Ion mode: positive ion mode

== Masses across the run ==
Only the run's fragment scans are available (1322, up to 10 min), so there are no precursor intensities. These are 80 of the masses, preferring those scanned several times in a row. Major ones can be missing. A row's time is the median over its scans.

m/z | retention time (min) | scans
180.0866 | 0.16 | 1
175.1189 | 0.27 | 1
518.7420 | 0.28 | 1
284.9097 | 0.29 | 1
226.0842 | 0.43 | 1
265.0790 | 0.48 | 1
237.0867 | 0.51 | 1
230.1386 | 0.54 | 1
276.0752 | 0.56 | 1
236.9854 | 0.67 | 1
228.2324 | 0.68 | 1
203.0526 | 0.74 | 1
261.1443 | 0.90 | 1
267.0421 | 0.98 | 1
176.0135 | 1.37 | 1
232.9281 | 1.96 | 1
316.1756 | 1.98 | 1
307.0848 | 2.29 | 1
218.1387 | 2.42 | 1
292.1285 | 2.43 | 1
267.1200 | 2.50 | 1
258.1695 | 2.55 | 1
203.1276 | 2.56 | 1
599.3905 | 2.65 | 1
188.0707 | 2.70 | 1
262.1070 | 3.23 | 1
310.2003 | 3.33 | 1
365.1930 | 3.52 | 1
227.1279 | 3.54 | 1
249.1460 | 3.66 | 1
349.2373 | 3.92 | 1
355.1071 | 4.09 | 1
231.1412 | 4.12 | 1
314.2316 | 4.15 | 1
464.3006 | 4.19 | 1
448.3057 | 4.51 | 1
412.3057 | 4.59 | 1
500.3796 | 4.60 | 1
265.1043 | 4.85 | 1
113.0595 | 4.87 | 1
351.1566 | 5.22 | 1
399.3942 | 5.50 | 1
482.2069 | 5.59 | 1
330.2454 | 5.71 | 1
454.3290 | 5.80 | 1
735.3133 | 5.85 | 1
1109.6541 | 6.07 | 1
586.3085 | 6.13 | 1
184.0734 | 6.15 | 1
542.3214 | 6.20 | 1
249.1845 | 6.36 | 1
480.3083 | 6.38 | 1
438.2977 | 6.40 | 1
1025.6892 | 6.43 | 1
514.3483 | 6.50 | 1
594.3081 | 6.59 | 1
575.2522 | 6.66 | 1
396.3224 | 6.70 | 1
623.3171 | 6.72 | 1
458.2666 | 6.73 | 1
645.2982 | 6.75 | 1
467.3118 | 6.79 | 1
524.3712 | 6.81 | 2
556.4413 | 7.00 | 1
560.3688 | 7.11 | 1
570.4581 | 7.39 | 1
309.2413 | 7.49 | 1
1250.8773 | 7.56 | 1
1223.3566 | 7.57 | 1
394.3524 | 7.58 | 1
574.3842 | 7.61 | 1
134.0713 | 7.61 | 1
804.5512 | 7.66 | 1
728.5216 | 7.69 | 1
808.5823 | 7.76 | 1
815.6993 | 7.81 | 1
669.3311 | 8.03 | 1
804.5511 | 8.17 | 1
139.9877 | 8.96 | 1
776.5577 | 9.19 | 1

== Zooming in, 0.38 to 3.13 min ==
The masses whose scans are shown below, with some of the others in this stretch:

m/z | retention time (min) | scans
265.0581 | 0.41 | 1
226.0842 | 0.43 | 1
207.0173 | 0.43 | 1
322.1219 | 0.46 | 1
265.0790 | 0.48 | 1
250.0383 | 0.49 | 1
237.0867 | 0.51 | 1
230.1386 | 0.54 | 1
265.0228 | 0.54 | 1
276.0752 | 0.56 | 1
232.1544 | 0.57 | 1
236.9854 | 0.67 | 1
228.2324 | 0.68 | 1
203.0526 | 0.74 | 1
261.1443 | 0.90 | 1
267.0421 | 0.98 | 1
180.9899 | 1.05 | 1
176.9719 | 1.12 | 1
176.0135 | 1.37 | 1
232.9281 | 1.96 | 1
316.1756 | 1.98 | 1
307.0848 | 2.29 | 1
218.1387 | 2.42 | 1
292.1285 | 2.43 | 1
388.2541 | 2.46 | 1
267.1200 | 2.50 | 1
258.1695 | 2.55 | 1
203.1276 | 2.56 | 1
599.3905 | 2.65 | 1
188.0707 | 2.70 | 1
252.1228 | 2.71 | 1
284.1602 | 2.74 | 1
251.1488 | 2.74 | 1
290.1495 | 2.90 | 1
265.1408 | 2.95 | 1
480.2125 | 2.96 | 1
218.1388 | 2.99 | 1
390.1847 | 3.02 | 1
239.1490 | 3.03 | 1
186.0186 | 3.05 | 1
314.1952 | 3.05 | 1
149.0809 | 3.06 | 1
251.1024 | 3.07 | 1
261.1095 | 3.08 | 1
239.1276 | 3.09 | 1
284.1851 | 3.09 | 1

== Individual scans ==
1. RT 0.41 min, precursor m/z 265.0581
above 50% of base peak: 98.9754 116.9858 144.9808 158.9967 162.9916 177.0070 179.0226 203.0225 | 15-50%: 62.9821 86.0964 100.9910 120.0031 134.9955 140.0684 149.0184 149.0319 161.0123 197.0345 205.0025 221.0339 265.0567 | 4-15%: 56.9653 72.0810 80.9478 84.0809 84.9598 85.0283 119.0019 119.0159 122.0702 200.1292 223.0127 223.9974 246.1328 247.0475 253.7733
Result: Reads as calcium adduct ion (CaC6H15N3O6+).

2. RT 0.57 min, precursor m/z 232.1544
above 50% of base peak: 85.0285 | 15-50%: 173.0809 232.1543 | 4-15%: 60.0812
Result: [M+H]+ of CAR 4:0, C11H21NO4; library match, given at the level the spectrum supports. Compound class: acylcarnitine.
Annotated peaks: 232.1543: precursor; 173.0809: C8H13O4+; 85.0285: C4H5O2+; 60.0812: C3H10N+

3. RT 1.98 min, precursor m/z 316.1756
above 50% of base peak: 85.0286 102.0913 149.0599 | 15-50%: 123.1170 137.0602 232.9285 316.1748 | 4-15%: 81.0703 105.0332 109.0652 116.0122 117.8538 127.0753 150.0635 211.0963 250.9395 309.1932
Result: Tentatively the lipid CAR 8:2;O2 (C15H25NO6, [M+H]+).
Annotated peaks: 316.1748: precursor; 211.0963: C11H15O4+; 149.0599: C9H9O2+; 137.0602: C8H9O2+; 127.0753: C7H11O2+; 123.1170: C9H15+; 109.0652: C7H9O+; 105.0332: C7H5O+; 102.0913: C5H12NO+; 85.0286: C4H5O2+; 81.0703: C6H9+

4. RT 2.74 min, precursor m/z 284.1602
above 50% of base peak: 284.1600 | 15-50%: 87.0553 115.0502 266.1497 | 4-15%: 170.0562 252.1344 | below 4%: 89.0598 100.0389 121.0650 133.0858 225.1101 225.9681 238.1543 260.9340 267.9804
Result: Tentative composition C13H22N3O4+.
Annotated peaks: 284.1600: precursor; 266.1497: C13H20N3O3+; 252.1344: C12H18N3O3+; 238.1543: C12H20N3O2+; 170.0562: C6H8N3O3+; 133.0858: C6H13O3+; 121.0650: C8H9O+; 115.0502: C4H7N2O2+; 100.0389: C4H6NO2+; 87.0553: C3H7N2O+

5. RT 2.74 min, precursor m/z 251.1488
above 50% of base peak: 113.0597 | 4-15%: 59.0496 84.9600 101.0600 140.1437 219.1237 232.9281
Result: Likely formula C11H22O6 ([M+H]+, ion C11H23O6+).
Annotated peaks: 219.1237: C10H19O5+; 113.0597: C6H9O2+; 101.0600: C5H9O2+; 59.0496: C3H7O+

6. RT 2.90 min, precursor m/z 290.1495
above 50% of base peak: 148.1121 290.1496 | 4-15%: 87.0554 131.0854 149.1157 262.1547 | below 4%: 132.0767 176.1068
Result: Formula C15H19N3O3 ([M+H]+), rings plus double bonds: 8. No structure assigned.
Annotated peaks: 290.1496: precursor; 262.1547: C14H20N3O2+; 176.1068: C11H14NO+; 148.1121: C10H14N+; 132.0767: C4H10N3O2+; 131.0854: C10H11+; 87.0554: C3H7N2O+

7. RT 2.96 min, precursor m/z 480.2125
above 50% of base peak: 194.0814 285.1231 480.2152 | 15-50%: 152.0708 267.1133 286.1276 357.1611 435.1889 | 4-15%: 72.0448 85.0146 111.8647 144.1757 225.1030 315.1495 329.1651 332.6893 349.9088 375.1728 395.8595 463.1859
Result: Likely formula C26H29N3O6 ([M+H]+, ion C26H30N3O6+). Likely class: Tetrapyrroles and derivatives.
Possible structures for C26H29N3O6 [M+H]+ (probability): C=CC1=C(C)C(=Cc2[nH]c(Cc3[nH]c(C=O)c(C)c3CCC(=O)O)c(CCC(=O)O)c2C)NC1=O, p=11%; C=CC1=C(C)C(=O)NC1=Cc1[nH]c(Cc2[nH]c(C=O)c(C)c2CCC(=O)O)c(CCC(=O)O)c1C, p=9%; something else, p=80%
Annotated peaks: 480.2152: precursor; 463.1859: C26H27N2O6+; 357.1611: C23H21N2O2+; 329.1651: C22H21N2O+; 315.1495: C21H19N2O+; 285.1231: C16H17N2O3+; 267.1133: C16H15N2O2+; 225.1030: C14H13N2O+; 194.0814: C10H12NO3+; 152.0708: C8H10NO2+; 72.0448: C3H6NO+

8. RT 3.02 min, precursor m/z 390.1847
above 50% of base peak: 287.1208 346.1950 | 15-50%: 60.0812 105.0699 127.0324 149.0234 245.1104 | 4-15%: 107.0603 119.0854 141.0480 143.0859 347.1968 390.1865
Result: Losses from the precursor: CO2 to 346.1950. Tentative formulas, best first: C20H28N3O3S+ 0.77. Top candidate: [M+H]+ of C20H27N3O3S. If C20H28N3O3S+: fragment formulas: 346.1950 C19H28N3OS+, 287.1208 C16H19N2OS+, 245.1104 C14H17N2S+, 149.0234 C8H5O3+, 143.0859 C11H11+, 141.0480 C6H9N2S+, 127.0324 C5H7N2S+, 119.0854 C9H11+, 107.0603 C6H7N2+, 105.0699 C8H9+, 60.0812 C3H10N+.

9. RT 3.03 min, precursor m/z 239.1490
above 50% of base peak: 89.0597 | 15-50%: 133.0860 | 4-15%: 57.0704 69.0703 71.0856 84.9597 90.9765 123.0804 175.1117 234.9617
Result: Likely pentaethylene glycol, OCCOCCOCCOCCOCCO (C10H22O6, [M+H]+). Likely class: Organooxygen compounds.
Possible structures for C10H22O6 [M+H]+ (probability): pentaethylene glycol, OCCOCCOCCOCCOCCO, p=74%; something else, p=26%
Annotated peaks: 133.0860: C6H13O3+ (piece *CCOCCOCCO); 123.0804: C8H11O+; 89.0597: C4H9O2+ (piece *CCOCCO); 71.0856: C5H11+; 69.0703: C5H9+; 57.0704: C4H9+

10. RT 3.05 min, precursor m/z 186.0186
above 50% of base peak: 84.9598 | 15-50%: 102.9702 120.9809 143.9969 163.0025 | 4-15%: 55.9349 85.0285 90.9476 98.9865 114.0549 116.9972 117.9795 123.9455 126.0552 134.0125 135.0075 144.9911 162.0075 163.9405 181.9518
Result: Reads as calcium adduct ion (CaC4H8N3O3+).

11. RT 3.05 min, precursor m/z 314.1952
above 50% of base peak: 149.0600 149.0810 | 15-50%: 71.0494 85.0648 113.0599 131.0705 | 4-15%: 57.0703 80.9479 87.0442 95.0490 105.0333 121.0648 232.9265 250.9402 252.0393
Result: Tentative composition C16H28NO5+.
Possible structures for C16H24O5 [M+NH4]+ (probability): 2-[2-(2-propan-2-yloxyethoxy)ethoxy]ethyl benzoate, CC(C)OCCOCCOCCOC(=O)c1ccccc1, p=9%; 2-[2-(2-propoxyethoxy)ethoxy]ethyl benzoate, CCCOCCOCCOCCOC(=O)c1ccccc1 (in silico), p=8%; something else, p=83%
Annotated peaks: 149.0810: C6H13O4+; 149.0600: C9H9O2+; 131.0705: C6H11O3+; 121.0648: C8H9O+; 113.0599: C6H9O2+; 105.0333: C7H5O+; 95.0490: C6H7O+; 87.0442: C4H7O2+; 85.0648: C5H9O+; 71.0494: C4H7O+; 57.0703: C4H9+

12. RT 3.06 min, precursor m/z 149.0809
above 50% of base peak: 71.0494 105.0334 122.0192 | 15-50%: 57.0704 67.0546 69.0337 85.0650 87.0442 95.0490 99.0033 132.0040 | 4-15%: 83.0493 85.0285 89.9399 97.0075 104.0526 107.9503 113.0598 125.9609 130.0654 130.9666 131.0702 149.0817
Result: Likely formula C6H12O4 ([M+H]+, ion C6H13O4+).
Possible structures for C6H12O4 [M+H]+ (probability): Abequose, CC1OC(O)C(O)CC1O, p=22%; beta-Olivopyranose, CC1OC(O)CC(O)C1O, p=11%; 3,6-Dideoxy-ribo-hexose, CC(O)C(O)CC(O)C=O, p=9%; 4,6-dideoxyglucose, CC1CC(O)C(O)C(O)O1, p=5%; deoxyquinovose, CC(O)C(O)C(O)CC=O, p=4%; something else, p=49%
Annotated peaks: 149.0817: precursor; 131.0702: C6H11O3+; 113.0598: C6H9O2+; 95.0490: C6H7O+; 87.0442: C4H7O2+; 85.0650: C5H9O+; 85.0285: C4H5O2+; 83.0493: C5H7O+; 71.0494: C4H7O+; 69.0337: C4H5O+; 67.0546: C5H7+; 57.0704: C4H9+

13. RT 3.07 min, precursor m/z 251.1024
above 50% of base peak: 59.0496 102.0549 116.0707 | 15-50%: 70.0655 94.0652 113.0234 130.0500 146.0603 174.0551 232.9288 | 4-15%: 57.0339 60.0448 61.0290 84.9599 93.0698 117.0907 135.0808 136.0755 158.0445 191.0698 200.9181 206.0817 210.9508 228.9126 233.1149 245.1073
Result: Tentative composition C12H15N2O4+. Likely class: Carboxylic acids and derivatives.
Possible structures for C12H14N2O4 [M+H]+ (probability): methyl 4-(2-aminophenyl)-2-formamido-4-oxobutanoate, COC(=O)C(CC(=O)c1ccccc1N)NC=O, p=8%; 2-acetamido-4-(2-aminophenyl)-4-oxobutanoic acid, CC(=O)NC(CC(=O)c1ccccc1N)C(=O)O, p=3%; something else, p=89%
Annotated peaks: 206.0817: C11H12NO3+; 191.0698: C11H11O3+; 174.0551: C10H8NO2+; 158.0445: C6H8NO4+; 146.0603: C9H8NO+; 136.0755: C8H10NO+; 135.0808: C9H11O+; 130.0500: C5H8NO3+; 116.0707: C5H10NO2+; 113.0234: C5H5O3+; 102.0549: C4H8NO2+; 94.0652: C6H8N+; 93.0698: C7H9+; 70.0655: C4H8N+; 61.0290: C2H5O2+; 60.0448: C2H6NO+; 59.0496: C3H7O+; 57.0339: C3H5O+

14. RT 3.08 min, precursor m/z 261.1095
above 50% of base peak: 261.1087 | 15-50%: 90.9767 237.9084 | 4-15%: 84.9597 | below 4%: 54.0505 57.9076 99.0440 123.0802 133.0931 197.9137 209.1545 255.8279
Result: The ion is C13H18NaO4+. This ion alone may not settle the call.

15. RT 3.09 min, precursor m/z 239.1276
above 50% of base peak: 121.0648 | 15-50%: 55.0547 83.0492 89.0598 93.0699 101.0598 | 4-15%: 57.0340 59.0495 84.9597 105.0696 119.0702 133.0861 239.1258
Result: Likely formula C13H18O4 ([M+H]+, ion C13H19O4+).
Annotated peaks: 239.1258: precursor; 133.0861: C6H13O3+; 121.0648: C8H9O+; 119.0702: C5H11O3+; 105.0696: C8H9+; 101.0598: C5H9O2+; 93.0699: C7H9+; 89.0598: C4H9O2+; 83.0492: C5H7O+; 59.0495: C3H7O+; 57.0340: C3H5O+; 55.0547: C4H7+

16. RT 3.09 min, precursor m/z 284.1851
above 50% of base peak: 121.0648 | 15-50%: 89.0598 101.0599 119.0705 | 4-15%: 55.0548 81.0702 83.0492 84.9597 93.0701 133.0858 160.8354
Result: Likely formula C15H22O4 ([M+NH4]+, ion C15H26NO4+).
Annotated peaks: 121.0648: C8H9O+; 119.0705: C5H11O3+; 101.0599: C5H9O2+; 93.0701: C7H9+; 83.0492: C5H7O+; 81.0702: C6H9+; 55.0548: C4H7+

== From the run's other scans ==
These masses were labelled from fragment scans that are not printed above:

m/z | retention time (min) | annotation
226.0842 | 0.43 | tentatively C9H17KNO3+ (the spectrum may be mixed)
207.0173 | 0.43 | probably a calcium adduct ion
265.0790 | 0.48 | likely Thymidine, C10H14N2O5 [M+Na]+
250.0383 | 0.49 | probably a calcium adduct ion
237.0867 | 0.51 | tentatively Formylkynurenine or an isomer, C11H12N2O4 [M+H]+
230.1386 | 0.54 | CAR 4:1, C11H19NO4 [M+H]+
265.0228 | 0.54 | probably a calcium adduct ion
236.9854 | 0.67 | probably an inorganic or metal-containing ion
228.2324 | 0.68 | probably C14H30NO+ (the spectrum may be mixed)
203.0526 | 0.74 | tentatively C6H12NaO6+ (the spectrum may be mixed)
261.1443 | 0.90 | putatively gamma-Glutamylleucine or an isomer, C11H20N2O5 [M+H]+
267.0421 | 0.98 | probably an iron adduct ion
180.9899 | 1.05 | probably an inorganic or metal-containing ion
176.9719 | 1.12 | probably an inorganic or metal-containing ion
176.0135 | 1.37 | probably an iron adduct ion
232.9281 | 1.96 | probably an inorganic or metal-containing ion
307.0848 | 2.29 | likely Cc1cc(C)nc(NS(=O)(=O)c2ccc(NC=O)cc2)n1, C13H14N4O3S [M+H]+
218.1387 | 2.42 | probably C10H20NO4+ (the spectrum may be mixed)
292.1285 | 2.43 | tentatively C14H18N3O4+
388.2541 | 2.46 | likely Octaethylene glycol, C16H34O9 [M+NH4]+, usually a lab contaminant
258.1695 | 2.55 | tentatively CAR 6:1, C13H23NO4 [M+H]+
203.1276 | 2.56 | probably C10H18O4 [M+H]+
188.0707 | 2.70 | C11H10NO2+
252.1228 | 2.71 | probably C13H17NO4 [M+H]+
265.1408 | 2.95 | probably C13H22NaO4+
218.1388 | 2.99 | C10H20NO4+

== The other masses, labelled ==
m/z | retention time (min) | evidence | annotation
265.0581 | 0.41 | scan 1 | probably a calcium adduct ion
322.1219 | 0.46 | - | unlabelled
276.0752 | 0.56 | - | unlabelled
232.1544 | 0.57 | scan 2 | putatively CAR 4:0, C11H21NO4 [M+H]+
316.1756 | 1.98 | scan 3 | tentatively CAR 8:2;O2, C15H25NO6 [M+H]+
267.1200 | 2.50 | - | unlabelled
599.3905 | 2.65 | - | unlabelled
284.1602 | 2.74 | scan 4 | tentatively C13H22N3O4+
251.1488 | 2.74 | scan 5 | probably C11H22O6 [M+H]+
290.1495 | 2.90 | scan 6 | probably C15H19N3O3 [M+H]+
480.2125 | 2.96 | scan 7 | probably C26H29N3O6 [M+H]+
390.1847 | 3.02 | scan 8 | unlabelled
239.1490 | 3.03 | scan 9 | likely pentaethylene glycol, C10H22O6 [M+H]+, usually a lab contaminant
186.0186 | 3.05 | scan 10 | probably a calcium adduct ion
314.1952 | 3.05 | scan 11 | tentatively C16H28NO5+
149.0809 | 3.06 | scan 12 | probably C6H12O4 [M+H]+
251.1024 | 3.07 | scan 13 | tentatively C12H15N2O4+
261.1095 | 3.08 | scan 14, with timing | probably [M+Na]+ of the molecule that gives 239.1276 (C13H18O4)
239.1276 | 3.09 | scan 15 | probably C13H18O4 [M+H]+
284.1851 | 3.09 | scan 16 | probably C15H22O4 [M+NH4]+

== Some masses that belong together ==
- At 3.09 min, 2 masses probably come from one molecule, C13H18O4: 239.1276 [M+H]+ and 261.1095 [M+Na]+.